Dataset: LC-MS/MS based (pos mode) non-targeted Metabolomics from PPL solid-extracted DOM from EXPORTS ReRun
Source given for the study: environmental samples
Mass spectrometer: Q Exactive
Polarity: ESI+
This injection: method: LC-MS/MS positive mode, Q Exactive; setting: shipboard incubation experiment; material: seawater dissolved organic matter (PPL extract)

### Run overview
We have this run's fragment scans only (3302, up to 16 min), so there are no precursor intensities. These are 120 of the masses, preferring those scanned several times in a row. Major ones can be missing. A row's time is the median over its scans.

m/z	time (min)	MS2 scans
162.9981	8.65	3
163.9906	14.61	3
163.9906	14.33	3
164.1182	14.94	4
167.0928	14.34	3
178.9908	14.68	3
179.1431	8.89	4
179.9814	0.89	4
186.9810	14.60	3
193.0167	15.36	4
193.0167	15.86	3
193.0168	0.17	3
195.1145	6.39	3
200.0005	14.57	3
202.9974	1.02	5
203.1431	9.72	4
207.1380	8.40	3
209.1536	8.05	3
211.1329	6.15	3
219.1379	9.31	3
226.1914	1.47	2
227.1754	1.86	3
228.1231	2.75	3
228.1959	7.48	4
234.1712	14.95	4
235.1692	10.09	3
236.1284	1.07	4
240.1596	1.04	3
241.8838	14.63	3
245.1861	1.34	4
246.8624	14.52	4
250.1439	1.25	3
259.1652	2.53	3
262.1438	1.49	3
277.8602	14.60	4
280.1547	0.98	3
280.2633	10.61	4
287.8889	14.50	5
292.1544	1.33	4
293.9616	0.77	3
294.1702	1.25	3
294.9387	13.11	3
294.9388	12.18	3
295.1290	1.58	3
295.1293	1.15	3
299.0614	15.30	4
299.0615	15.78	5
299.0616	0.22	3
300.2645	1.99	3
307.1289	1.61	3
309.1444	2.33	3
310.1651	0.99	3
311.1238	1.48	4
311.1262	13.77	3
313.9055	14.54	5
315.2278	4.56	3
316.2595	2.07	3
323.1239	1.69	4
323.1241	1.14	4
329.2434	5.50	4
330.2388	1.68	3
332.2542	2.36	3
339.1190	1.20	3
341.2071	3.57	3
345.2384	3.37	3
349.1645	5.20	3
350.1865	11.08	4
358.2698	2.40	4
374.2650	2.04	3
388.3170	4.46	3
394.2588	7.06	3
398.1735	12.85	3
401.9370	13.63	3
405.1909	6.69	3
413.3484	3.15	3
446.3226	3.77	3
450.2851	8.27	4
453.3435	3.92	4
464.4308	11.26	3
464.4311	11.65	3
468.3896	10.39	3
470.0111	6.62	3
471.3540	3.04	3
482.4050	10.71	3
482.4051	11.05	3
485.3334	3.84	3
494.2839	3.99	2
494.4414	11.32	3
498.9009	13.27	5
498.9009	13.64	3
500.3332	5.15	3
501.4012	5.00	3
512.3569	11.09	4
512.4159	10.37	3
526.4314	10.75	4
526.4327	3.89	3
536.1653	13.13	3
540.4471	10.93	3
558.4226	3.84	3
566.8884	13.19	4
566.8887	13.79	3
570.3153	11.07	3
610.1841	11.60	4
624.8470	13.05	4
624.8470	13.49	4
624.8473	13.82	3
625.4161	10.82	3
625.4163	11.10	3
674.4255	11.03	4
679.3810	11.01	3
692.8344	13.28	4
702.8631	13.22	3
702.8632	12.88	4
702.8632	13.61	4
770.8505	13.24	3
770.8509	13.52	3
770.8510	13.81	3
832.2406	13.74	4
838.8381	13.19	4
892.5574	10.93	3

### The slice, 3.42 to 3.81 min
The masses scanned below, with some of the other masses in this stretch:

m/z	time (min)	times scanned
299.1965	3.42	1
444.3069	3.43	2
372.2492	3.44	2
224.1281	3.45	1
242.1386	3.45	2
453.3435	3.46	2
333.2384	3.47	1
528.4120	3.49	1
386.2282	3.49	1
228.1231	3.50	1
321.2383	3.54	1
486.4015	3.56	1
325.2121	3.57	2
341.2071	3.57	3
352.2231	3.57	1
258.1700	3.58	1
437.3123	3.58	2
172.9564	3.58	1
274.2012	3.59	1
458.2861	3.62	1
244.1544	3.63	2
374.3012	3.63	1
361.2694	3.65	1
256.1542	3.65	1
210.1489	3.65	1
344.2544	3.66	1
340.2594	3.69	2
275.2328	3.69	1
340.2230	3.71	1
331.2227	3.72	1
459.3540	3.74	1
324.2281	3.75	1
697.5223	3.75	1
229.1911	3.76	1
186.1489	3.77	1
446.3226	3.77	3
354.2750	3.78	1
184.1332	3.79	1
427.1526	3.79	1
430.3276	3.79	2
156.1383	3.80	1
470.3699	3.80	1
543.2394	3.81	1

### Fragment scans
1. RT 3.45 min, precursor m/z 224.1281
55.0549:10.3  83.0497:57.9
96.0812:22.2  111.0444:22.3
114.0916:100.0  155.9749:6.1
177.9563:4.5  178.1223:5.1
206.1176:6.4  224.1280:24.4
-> Composition C12H18NO3+; not identified further.
Assigned peaks: 55.0549 = C4H7+; 83.0497 = C5H7O+; 96.0812 = C6H10N+; 111.0444 = C6H7O2+; 114.0916 = C6H12NO+; 178.1223 = C11H16NO+ loss of CH2O2; 206.1176 = C12H16NO2+ loss of H2O; 224.1280 = C12H18NO3+ precursor

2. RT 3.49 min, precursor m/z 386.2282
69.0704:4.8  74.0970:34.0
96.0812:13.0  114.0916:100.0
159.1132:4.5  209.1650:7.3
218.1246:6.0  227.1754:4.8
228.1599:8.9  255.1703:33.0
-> Ion C18H32N3O6+, likely [M+H]+ of C18H31N3O6; structure open.
Assigned peaks: 69.0704 = C5H9+; 74.0970 = C4H12N+; 96.0812 = C6H10N+; 114.0916 = C6H12NO+; 159.1132 = C7H15N2O2+; 209.1650 = C12H21N2O+; 227.1754 = C12H23N2O2+; 228.1599 = C12H22NO3+; 255.1703 = C13H23N2O3+

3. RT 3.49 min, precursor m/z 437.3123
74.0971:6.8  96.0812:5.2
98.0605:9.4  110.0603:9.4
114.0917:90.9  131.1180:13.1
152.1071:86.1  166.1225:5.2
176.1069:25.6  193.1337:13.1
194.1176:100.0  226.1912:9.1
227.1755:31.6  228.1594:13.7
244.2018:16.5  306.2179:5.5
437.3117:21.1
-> Ion formula probably C23H41N4O4+.
Assigned peaks: 74.0971 = C4H12N+; 96.0812 = C6H10N+; 98.0605 = C5H8NO+; 110.0603 = C6H8NO+; 114.0917 = C6H12NO+; 131.1180 = C6H15N2O+; 152.1071 = C9H14NO+; 166.1225 = C10H16NO+; 176.1069 = C11H14NO+; 193.1337 = C11H17N2O+; 194.1176 = C11H16NO2+; 226.1912 = C12H24N3O+; 227.1755 = C12H23N2O2+; 228.1594 = C12H22NO3+; 244.2018 = C12H26N3O2+; 306.2179 = C17H28N3O2+; 437.3117 = C23H41N4O4+ precursor

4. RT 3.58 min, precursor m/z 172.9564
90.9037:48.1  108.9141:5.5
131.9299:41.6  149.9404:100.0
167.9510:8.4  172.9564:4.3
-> Likely inorganic or metal-containing ion.

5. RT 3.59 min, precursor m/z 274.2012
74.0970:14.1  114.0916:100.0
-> Composition C14H28NO4+; not identified further.
Assigned peaks: 74.0970 = C4H12N+; 114.0916 = C6H12NO+

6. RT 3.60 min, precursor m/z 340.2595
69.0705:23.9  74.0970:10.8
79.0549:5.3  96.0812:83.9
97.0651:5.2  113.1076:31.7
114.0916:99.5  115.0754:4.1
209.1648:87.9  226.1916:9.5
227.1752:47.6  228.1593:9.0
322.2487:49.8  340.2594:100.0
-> [M+H]+ of C18H33N3O3, probably O=C1CCCCCNC(=O)CCCCCNC(=O)CCCCCN1. Class: Lactams.
Possible structures for C18H33N3O3 [M+H]+ (probability): 0.75 O=C1CCCCCNC(=O)CCCCCNC(=O)CCCCCN1; 0.25 none of these
Assigned peaks: 69.0705 = C5H9+; 74.0970 = C4H12N+; 79.0549 = C6H7+; 96.0812 = C6H10N+; 97.0651 = C6H9O+; 113.1076 = C6H13N2+; 114.0916 = C6H12NO+; 115.0754 = C6H11O2+; 209.1648 = C12H21N2O+; 226.1916 = C12H24N3O+; 227.1752 = C12H23N2O2+; 228.1593 = C12H22NO3+; 340.2594 = C18H34N3O3+ precursor

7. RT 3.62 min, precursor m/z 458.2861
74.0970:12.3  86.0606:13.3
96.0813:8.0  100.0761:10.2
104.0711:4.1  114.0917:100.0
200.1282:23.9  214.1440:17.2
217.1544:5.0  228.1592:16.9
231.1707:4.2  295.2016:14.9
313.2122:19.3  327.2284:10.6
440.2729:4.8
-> Ion C22H40N3O7+, likely [M+H]+ of C22H39N3O7; structure open.
Assigned peaks: 74.0970 = C4H12N+; 86.0606 = C4H8NO+; 96.0813 = C6H10N+; 100.0761 = C5H10NO+; 104.0711 = C4H10NO2+; 114.0917 = C6H12NO+; 200.1282 = C10H18NO3+; 214.1440 = C11H20NO3+; 217.1544 = C10H21N2O3+; 228.1592 = C12H22NO3+; 231.1707 = C11H23N2O3+; 295.2016 = C16H27N2O3+; 313.2122 = C16H29N2O4+; 327.2284 = C17H31N2O4+

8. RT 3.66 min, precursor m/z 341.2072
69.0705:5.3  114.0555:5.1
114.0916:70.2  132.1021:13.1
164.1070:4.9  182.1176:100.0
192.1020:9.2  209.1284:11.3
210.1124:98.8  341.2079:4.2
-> Composition C17H29N2O5+; not identified further.
Assigned peaks: 69.0705 = C5H9+; 114.0555 = C5H8NO2+; 114.0916 = C6H12NO+; 132.1021 = C6H14NO2+; 164.1070 = C10H14NO+; 182.1176 = C10H16NO2+; 192.1020 = C11H14NO2+; 209.1284 = C11H17N2O2+; 210.1124 = C11H16NO3+; 341.2079 = C17H29N2O5+ precursor

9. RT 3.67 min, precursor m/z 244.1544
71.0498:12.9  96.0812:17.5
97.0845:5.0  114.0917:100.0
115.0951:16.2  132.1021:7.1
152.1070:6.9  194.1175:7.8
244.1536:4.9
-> Composition C12H22NO4+; not identified further. Class: Fatty Acyls.
Assigned peaks: 71.0498 = C4H7O+; 96.0812 = C6H10N+; 114.0917 = C6H12NO+; 132.1021 = C6H14NO2+; 152.1070 = C9H14NO+ loss of C3H8O3; 194.1175 = C11H16NO2+; 244.1536 = C12H22NO4+ precursor

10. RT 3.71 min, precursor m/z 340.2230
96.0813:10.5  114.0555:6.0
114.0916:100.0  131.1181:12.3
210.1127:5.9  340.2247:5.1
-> Ion C17H30N3O4+, likely [M+H]+ of C17H29N3O4; structure open.
Assigned peaks: 96.0813 = C6H10N+; 114.0555 = C5H8NO2+; 114.0916 = C6H12NO+; 131.1181 = C6H15N2O+; 210.1127 = C11H16NO3+; 340.2247 = C17H30N3O4+ precursor

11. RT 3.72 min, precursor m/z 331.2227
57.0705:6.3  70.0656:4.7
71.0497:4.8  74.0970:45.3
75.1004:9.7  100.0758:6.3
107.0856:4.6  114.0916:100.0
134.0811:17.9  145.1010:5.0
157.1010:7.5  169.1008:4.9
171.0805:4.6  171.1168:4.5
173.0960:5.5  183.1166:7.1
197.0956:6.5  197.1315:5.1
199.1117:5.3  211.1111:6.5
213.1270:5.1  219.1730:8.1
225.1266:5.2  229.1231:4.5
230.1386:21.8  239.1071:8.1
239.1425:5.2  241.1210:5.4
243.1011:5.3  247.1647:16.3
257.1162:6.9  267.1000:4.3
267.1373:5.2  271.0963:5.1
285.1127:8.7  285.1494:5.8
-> Ion formula probably C16H31N2O5+.
Assigned peaks: 57.0705 = C4H9+; 70.0656 = C4H8N+; 71.0497 = C4H7O+; 74.0970 = C4H12N+; 100.0758 = C5H10NO+; 107.0856 = C8H11+; 114.0916 = C6H12NO+; 134.0811 = C5H12NO3+; 145.1010 = C11H13+; 157.1010 = C12H13+; 169.1008 = C13H13+; 171.0805 = C12H11O+; 171.1168 = C13H15+; 173.0960 = C12H13O+; 183.1166 = C14H15+; 199.1117 = C14H15O+; 230.1386 = C11H20NO4+

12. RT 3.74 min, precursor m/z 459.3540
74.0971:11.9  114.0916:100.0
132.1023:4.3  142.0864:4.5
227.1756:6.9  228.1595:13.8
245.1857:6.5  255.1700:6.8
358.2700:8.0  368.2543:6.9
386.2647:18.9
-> By mass alone: 114.0916 C6H12NO+, 74.0971 C4H12N+. Tentative formulas, best first: C23H47N4O5+ 0.20. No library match.

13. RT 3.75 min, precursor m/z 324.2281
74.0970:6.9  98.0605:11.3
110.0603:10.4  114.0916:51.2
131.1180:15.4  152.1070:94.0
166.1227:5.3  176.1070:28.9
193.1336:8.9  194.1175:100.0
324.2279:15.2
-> Ion C17H30N3O3+, likely [M+H]+ of C17H29N3O3; structure open.
Assigned peaks: 74.0970 = C4H12N+; 98.0605 = C5H8NO+; 110.0603 = C6H8NO+; 114.0916 = C6H12NO+; 131.1180 = C6H15N2O+; 152.1070 = C9H14NO+; 166.1227 = C10H16NO+; 176.1070 = C11H14NO+; 193.1336 = C11H17N2O+; 194.1175 = C11H16NO2+; 324.2279 = C17H30N3O3+ precursor

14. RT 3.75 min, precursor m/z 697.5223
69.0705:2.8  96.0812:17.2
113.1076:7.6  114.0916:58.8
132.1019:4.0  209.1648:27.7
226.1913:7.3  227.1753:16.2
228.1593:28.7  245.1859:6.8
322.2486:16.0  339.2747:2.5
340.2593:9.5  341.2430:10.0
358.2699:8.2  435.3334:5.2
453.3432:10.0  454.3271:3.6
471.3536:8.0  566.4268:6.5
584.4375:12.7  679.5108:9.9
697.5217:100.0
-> [M+H]+ of C36H68N6O7, probably NCCCCCC(=O)NCCCCCC(=O)NCCCCCC(=O)NCCCCCC(=O)NCCCCCC(=O)NCCCCCC(=O)O.
Possible structures for C36H68N6O7 [M+H]+ (probability): 0.79 NCCCCCC(=O)NCCCCCC(=O)NCCCCCC(=O)NCCCCCC(=O)NCCCCCC(=O)NCCCCCC(=O)O; 0.21 none of these
Assigned peaks: 69.0705 = C5H9+; 96.0812 = C6H10N+; 113.1076 = C6H13N2+; 114.0916 = C6H12NO+ (piece *C(=O)CCCCCN); 132.1019 = C6H14NO2+ (piece *NCCCCCC(=O)O); 209.1648 = C12H21N2O+; 226.1913 = C12H24N3O+; 227.1753 = C12H23N2O2+ (piece *C(=O)CCCCCNC(=O)CCCCCN); 228.1593 = C12H22NO3+ (piece *CCCCCC(=O)NCCCCCC(=O)O); 245.1859 = C12H25N2O3+ (piece *NCCCCCC(=O)NCCCCCC(=O)O); 322.2486 = C16H30N6O+•; 340.2593 = C16H32N6O2+•; 341.2430 = C16H31N5O3+•; 697.5217 = C36H69N6O7+ precursor

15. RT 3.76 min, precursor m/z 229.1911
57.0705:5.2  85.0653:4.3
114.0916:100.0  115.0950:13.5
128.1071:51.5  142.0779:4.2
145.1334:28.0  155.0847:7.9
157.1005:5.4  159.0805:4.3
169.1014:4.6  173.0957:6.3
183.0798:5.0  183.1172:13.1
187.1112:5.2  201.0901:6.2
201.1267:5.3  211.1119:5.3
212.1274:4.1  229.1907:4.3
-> Ion C12H25N2O2+, likely [M+H]+ of C12H24N2O2; structure open. Class: Carboxylic acids and derivatives. This scan alone may not settle the call.
Possible structures for C12H24N2O2 [M+H]+ (probability): 0.16 N-(6-acetamidohexyl)butanamide, CCCC(=O)NCCCCCCNC(C)=O; 0.84 none of these
Assigned peaks: 57.0705 = C4H9+; 85.0653 = C5H9O+; 114.0916 = C6H12NO+; 128.1071 = C7H14NO+; 145.1334 = C7H17N2O+ loss of C5H8O; 229.1907 = C12H25N2O2+ precursor

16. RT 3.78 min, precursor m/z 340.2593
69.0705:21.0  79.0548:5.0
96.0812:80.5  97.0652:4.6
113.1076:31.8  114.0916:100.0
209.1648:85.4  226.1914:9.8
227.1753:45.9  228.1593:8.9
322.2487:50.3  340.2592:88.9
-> [M+H]+ of C18H33N3O3, probably O=C1CCCCCNC(=O)CCCCCNC(=O)CCCCCN1.
Possible structures for C18H33N3O3 [M+H]+ (probability): 0.75 O=C1CCCCCNC(=O)CCCCCNC(=O)CCCCCN1; 0.25 none of these
Assigned peaks: 69.0705 = C5H9+; 79.0548 = C6H7+; 96.0812 = C6H10N+; 97.0652 = C6H9O+; 113.1076 = C6H13N2+; 114.0916 = C6H12NO+; 209.1648 = C12H21N2O+; 226.1914 = C12H24N3O+; 227.1753 = C12H23N2O2+; 228.1593 = C12H22NO3+; 340.2592 = C18H34N3O3+ precursor

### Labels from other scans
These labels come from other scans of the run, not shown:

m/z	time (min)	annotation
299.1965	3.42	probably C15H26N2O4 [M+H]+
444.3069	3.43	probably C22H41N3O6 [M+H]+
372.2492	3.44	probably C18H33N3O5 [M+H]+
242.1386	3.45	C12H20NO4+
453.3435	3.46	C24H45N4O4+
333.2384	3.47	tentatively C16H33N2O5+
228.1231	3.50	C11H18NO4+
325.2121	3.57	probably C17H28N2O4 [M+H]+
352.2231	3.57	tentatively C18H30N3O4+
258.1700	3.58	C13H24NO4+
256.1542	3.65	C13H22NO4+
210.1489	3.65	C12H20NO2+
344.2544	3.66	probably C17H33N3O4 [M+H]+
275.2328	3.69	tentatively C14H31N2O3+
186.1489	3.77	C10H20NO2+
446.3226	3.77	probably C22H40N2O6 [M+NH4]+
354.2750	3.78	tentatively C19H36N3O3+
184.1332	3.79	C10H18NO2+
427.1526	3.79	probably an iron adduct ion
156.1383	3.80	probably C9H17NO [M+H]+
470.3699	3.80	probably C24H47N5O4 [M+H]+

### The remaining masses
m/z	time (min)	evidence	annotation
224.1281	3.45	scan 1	C12H18NO3+
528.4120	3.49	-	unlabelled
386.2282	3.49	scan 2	probably C18H31N3O6 [M+H]+
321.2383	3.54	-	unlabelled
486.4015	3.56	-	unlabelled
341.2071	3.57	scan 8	C17H29N2O5+
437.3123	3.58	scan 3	tentatively C23H41N4O4+
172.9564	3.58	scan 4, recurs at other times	probably an inorganic or metal-containing ion (perhaps background, or a peak's tail)
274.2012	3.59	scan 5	C14H28NO4+
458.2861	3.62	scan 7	probably C22H39N3O7 [M+H]+
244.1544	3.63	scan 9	C12H22NO4+
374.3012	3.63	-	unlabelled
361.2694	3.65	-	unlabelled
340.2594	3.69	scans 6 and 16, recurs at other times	likely O=C1CCCCCNC(=O)CCCCCNC(=O)CCCCCN1, C18H33N3O3 [M+H]+, usually a lab contaminant (perhaps background, or a peak's tail)
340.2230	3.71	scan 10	probably C17H29N3O4 [M+H]+
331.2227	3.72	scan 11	tentatively C16H31N2O5+
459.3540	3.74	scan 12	unlabelled
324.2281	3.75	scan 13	probably C17H29N3O3 [M+H]+
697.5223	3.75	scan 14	likely NCCCCCC(=O)NCCCCCC(=O)NCCCCCC(=O)NCCCCCC(=O)NCCCCCC(=O)NCCCCCC(=O)O, C36H68N6O7 [M+H]+, usually a lab contaminant
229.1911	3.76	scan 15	probably C12H24N2O2 [M+H]+
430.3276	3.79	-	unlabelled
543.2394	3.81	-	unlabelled